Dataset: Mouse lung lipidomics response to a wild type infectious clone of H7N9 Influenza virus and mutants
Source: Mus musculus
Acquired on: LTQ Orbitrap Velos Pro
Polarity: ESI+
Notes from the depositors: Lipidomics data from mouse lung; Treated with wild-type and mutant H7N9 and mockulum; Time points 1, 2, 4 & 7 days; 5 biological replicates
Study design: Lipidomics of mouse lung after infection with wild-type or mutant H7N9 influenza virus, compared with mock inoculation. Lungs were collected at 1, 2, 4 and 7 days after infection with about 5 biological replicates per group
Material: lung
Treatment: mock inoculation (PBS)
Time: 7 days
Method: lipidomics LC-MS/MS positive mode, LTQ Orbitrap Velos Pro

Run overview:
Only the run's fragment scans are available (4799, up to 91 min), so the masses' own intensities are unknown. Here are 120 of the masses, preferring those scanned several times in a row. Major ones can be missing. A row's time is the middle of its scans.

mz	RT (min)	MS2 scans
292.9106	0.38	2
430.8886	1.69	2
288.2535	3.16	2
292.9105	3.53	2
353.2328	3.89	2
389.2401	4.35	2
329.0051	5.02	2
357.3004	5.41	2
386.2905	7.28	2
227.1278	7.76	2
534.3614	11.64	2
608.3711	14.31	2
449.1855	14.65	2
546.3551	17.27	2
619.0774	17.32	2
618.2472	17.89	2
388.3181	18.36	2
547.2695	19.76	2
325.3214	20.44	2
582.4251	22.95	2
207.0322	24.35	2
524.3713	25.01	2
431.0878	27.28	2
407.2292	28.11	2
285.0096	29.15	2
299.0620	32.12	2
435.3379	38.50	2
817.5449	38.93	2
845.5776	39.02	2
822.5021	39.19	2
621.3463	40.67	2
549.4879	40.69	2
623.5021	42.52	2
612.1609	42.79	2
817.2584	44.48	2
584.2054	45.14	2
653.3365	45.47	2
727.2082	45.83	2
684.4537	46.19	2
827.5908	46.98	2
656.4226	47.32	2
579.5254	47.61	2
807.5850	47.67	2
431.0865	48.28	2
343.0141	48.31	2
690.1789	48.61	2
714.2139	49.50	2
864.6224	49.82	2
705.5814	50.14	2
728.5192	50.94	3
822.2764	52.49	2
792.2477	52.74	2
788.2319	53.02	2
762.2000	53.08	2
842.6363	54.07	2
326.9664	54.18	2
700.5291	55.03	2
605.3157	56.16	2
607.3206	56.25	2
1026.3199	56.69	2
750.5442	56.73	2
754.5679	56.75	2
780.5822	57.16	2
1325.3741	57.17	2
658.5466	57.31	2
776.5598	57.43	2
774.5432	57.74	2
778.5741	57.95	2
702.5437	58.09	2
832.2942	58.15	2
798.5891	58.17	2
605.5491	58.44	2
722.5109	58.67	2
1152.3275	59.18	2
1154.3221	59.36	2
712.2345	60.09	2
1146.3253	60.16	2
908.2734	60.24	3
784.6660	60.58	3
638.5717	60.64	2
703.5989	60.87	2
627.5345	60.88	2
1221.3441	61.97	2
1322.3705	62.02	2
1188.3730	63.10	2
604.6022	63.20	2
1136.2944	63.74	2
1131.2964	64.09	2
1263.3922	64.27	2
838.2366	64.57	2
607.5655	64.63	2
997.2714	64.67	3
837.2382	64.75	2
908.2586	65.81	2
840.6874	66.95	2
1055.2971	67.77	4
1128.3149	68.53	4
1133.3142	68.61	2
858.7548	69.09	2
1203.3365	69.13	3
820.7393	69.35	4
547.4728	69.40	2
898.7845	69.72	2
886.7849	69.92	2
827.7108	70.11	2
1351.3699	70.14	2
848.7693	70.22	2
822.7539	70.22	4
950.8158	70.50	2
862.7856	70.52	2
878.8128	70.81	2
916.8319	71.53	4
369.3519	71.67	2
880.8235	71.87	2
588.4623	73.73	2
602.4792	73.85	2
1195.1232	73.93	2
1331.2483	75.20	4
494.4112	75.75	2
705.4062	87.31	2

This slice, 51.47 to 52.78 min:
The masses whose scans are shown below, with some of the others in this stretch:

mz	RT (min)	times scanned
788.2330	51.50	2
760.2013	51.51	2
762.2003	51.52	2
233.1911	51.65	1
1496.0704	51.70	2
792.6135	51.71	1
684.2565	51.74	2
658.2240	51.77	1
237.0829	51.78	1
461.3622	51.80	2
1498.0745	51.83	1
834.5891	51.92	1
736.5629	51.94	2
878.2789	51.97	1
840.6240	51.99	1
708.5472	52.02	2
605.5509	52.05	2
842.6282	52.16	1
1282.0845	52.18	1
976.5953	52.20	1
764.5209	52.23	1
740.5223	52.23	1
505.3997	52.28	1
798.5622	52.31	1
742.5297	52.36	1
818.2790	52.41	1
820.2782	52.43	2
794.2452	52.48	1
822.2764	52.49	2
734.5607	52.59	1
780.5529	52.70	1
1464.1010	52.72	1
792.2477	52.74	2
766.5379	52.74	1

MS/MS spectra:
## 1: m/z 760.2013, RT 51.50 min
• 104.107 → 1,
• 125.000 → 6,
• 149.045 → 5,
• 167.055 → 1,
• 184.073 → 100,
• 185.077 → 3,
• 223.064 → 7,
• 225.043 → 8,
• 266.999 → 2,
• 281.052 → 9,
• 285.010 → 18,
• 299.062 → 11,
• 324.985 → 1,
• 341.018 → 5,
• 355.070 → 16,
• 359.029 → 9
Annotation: Reads as siloxane background ion. This scan alone may not settle the call. Estimated probability 0.93.

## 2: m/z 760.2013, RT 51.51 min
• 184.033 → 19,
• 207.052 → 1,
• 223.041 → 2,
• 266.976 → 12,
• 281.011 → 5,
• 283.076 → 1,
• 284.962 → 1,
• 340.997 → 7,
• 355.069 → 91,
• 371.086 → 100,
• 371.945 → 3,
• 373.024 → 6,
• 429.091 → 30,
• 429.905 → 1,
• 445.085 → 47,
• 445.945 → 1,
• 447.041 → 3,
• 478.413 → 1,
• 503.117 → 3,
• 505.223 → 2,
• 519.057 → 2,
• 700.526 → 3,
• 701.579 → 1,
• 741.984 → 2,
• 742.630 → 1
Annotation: Reads as siloxane background ion. Estimated probability 0.95.

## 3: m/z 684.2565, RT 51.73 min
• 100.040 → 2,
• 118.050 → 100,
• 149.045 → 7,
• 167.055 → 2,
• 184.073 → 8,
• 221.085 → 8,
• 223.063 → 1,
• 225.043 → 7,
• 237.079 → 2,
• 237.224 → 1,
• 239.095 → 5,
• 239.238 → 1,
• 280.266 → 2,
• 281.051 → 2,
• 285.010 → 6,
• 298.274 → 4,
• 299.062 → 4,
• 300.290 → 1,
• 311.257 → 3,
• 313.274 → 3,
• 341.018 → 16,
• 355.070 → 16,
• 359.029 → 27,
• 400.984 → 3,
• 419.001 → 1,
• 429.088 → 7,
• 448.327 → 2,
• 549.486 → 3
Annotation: Reads as siloxane background ion. Estimated probability 0.95.

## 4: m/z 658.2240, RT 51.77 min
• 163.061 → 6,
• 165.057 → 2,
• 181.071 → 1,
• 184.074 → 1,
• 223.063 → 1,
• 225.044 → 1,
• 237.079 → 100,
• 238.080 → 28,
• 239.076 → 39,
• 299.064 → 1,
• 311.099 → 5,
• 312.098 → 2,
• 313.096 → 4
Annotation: Fragments with one fitting formula: 163.061 C6H11O5+. Ranked ion formulas (unconfirmed): C31H36N3O13+, score 0.14.

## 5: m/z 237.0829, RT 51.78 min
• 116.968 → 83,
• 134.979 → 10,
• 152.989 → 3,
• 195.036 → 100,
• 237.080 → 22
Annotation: Reads as inorganic or metal-containing ion. Estimated probability 0.93.

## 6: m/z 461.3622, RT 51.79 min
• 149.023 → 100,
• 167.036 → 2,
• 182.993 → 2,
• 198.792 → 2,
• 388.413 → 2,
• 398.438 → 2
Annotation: Tentative composition C29H49O4+. Estimated probability 0.72. Class: Benzene and substituted derivatives.
Annotated peaks: 149.023 C8H5O3+
Candidates for C29H48O4 [M+H]+, with the chance of each: 1-O-decyl 2-O-undecyl benzene-1,2-dicarboxylate, CCCCCCCCCCCOC(=O)c1ccccc1C(=O)OCCCCCCCCCC: 22%; 1-O-decyl 2-O-(9-methyldecyl) benzene-1,2-dicarboxylate, CCCCCCCCCCOC(=O)c1ccccc1C(=O)OCCCCCCCCC(C)C: 6%; 2-O-heptan-2-yl 1-O-tetradecyl benzene-1,2-dicarboxylate, CCCCCCCCCCCCCCOC(=O)c1ccccc1C(=O)OC(C)CCCCC: 4%; 1-O-hexadecyl 2-O-(3-methylbutyl) benzene-1,2-dicarboxylate, CCCCCCCCCCCCCCCCOC(=O)c1ccccc1C(=O)OCCC(C)C: 4%; 1-O-octyl 2-O-tridecyl benzene-1,2-dicarboxylate, CCCCCCCCCCCCCOC(=O)c1ccccc1C(=O)OCCCCCCCC: 3%; other: 61%

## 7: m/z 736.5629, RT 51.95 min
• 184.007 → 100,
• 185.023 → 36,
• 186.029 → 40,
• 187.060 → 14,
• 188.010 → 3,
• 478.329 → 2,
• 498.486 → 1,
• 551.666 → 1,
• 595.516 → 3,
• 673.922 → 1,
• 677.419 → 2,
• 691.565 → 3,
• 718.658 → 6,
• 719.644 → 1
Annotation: Ranked ion formulas (unconfirmed): C43H79NO6P+, score 0.44.

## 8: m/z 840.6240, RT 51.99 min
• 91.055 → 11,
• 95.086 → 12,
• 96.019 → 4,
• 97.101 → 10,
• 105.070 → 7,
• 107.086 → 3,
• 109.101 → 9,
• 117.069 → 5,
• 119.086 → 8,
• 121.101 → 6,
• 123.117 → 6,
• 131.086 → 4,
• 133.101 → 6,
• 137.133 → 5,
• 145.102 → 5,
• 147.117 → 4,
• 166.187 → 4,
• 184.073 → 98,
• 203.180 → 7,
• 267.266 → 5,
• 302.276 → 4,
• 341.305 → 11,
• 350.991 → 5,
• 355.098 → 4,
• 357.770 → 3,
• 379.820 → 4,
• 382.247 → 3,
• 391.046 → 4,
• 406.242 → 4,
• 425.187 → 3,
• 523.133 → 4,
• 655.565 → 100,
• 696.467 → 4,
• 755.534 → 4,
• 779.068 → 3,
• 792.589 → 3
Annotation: Fragments with one fitting formula: 137.133 C10H17+, 133.101 C10H13+, 123.117 C9H15+, 121.101 C9H13+, 119.086 C9H11+, 117.069 C9H9+, 109.101 C8H13+, 105.070 C8H9+, 97.101 C7H13+, 95.086 C7H11+, 91.055 C7H7+.

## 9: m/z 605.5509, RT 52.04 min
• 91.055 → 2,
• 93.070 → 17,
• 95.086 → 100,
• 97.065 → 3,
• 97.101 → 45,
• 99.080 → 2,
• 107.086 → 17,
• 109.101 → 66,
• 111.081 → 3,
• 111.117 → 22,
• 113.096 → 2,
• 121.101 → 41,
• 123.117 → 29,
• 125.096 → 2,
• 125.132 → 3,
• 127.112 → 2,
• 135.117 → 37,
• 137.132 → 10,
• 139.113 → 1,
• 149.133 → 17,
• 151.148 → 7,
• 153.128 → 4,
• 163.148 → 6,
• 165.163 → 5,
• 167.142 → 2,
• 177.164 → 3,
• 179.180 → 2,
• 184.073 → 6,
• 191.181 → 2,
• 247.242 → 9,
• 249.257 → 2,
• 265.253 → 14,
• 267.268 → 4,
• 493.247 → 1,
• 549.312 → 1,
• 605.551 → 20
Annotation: Ion C39H73O4+, likely [M+H-H2O]+ of C39H74O5; structure open. Estimated probability 0.95. Class: Glycerolipids.
Annotated peaks: 93.070 C7H9+; 95.086 C7H11+; 97.101 C7H13+; 107.086 C8H11+; 109.101 C8H13+; 111.117 C8H15+; 121.101 C9H13+; 123.117 C9H15+; 135.117 C10H15+; 137.132 C10H17+; 149.133 C11H17+; 151.148 C11H19+; 153.128 C10H17O+; 163.148 C12H19+; 165.163 C12H21+; 247.242 C18H31+; 265.253 C18H33O+; 605.551 precursor

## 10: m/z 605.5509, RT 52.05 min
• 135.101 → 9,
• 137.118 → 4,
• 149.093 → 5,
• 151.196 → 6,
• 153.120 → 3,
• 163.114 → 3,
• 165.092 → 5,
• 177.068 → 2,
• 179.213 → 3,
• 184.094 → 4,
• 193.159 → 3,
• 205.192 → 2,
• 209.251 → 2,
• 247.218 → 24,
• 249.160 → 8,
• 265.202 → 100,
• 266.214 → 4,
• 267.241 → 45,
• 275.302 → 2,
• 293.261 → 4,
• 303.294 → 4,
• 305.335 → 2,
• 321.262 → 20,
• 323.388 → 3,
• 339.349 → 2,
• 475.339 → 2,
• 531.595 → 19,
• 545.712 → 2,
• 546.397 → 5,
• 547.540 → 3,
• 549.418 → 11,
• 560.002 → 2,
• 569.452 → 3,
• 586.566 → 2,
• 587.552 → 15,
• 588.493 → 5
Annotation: The ion is C39H73O4+. This scan alone may not settle the call.

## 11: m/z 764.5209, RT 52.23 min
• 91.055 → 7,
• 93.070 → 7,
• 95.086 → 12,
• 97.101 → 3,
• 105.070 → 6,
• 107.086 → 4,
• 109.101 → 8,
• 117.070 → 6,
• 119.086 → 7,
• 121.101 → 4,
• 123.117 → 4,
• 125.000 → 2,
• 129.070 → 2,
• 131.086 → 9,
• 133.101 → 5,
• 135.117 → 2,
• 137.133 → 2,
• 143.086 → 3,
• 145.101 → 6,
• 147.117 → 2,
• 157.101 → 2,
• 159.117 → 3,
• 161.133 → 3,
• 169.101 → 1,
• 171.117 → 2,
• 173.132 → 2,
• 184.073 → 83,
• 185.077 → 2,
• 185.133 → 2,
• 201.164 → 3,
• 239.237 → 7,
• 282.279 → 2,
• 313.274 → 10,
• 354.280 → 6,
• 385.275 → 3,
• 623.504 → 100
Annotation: The ion is C43H75NO8P+. Estimated probability 1.00. Class: Glycerophospholipids.
Annotated peaks: 91.055 C7H7+; 93.070 C7H9+; 95.086 C7H11+; 105.070 C8H9+; 109.101 C8H13+; 117.070 C9H9+; 119.086 C9H11+; 121.101 C9H13+; 131.086 C10H11+; 133.101 C10H13+; 145.101 C11H13+; 184.073 C5H15NO4P+; 239.237 C16H31O+; 313.274 C19H37O3+; 354.280 C24H36NO+; 623.504 C41H67O4+

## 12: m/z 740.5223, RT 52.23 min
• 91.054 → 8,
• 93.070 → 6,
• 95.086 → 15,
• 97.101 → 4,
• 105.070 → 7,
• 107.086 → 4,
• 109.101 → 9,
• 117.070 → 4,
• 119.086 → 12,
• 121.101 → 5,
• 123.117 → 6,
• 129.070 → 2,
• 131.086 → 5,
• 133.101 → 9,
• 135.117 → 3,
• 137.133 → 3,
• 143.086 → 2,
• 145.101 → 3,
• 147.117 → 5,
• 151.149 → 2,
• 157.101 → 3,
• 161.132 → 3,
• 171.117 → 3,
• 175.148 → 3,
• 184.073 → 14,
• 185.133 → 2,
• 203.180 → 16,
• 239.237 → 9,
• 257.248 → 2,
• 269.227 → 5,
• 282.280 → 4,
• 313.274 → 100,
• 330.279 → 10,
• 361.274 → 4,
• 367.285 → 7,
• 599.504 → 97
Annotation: The ion is C41H75NO8P+. Estimated probability 1.00.
Annotated peaks: 91.054 C7H7+; 93.070 C7H9+; 95.086 C7H11+; 105.070 C8H9+; 107.086 C8H11+; 109.101 C8H13+; 117.070 C9H9+; 119.086 C9H11+; 121.101 C9H13+; 123.117 C9H15+; 131.086 C10H11+; 133.101 C10H13+; 147.117 C11H15+; 184.073 C5H15NO4P+; 203.180 C15H23+; 239.237 C16H31O+; 269.227 C20H29+; 282.280 C18H36NO+; 313.274 C19H37O3+; 330.279 C22H36NO+; 367.285 C22H39O4+; 599.504 C39H67O4+

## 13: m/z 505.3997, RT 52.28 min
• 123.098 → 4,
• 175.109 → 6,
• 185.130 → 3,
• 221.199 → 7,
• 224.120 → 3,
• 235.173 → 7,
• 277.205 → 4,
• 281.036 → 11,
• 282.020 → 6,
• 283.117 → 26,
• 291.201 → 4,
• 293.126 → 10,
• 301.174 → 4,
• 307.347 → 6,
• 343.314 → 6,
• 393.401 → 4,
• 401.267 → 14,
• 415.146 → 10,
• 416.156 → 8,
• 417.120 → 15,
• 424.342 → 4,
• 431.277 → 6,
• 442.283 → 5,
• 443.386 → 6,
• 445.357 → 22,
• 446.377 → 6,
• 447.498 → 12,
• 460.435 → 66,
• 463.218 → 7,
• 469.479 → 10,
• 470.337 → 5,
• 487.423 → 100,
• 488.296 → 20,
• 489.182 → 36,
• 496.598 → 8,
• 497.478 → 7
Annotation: Reads as siloxane background ion. This scan alone may not settle the call. Estimated probability 0.93.

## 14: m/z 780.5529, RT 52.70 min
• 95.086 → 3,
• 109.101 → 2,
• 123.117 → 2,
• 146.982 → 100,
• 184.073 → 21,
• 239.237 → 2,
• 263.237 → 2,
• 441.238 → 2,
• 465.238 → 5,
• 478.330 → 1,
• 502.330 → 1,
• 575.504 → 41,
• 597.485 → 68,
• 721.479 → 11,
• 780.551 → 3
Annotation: Ion C42H80NNaO8P+, likely [M+Na]+ of C42H80NO8P; structure open. Estimated probability 0.83. Class: Glycerophospholipids.
Annotated peaks: 146.982 C2H5NaO4P+; 465.238 C23H39NaO6P+; 721.479 C39H71NaO8P+; 780.551 precursor

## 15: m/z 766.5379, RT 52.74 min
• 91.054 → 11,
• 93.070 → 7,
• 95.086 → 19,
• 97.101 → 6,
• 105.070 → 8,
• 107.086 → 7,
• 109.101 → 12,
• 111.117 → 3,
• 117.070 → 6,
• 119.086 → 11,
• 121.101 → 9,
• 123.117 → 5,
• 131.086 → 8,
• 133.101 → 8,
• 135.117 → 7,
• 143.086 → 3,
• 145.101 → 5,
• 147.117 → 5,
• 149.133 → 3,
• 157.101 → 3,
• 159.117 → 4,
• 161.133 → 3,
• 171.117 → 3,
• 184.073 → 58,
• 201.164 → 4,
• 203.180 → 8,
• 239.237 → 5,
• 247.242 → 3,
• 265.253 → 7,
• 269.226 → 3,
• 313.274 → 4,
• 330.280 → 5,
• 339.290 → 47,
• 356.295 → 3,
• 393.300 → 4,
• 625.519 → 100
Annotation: The ion is C43H77NO8P+. Estimated probability 1.00. Class: Glycerophospholipids.
Annotated peaks: 91.054 C7H7+; 93.070 C7H9+; 95.086 C7H11+; 97.101 C7H13+; 105.070 C8H9+; 107.086 C8H11+; 109.101 C8H13+; 117.070 C9H9+; 119.086 C9H11+; 121.101 C9H13+; 123.117 C9H15+; 131.086 C10H11+; 133.101 C10H13+; 135.117 C10H15+; 145.101 C11H13+; 147.117 C11H15+; 184.073 C5H15NO4P+; 203.180 C15H23+; 239.237 C16H31O+; 265.253 C18H33O+; 313.274 C19H37O3+; 330.280 C22H36NO+; 339.290 C21H39O3+; 625.519 C41H69O4+

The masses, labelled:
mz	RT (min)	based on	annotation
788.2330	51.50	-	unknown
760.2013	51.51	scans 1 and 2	probably a siloxane background ion
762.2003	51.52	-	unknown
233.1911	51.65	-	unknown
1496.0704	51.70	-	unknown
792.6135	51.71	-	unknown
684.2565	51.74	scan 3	probably a siloxane background ion
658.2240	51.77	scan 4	unknown
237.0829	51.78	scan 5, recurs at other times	probably an inorganic or metal-containing ion (perhaps background, or a peak's tail)
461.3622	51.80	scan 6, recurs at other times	tentatively C29H49O4+ (perhaps background, or a peak's tail)
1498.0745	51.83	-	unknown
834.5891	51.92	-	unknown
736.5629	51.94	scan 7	unknown
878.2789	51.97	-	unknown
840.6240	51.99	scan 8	unknown
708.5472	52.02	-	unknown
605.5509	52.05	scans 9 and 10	probably C39H74O5 [M+H-H2O]+
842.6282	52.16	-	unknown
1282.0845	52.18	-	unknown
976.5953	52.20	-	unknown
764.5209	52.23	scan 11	C43H75NO8P+
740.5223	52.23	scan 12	C41H75NO8P+
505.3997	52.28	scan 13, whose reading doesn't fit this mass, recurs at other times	unknown (perhaps background, or a peak's tail)
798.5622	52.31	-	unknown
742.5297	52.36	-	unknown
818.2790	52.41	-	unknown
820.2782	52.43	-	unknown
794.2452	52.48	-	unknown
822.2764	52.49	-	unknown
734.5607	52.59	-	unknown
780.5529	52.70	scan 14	probably C42H80NO8P [M+Na]+
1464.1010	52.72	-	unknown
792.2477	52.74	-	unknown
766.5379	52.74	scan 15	C43H77NO8P+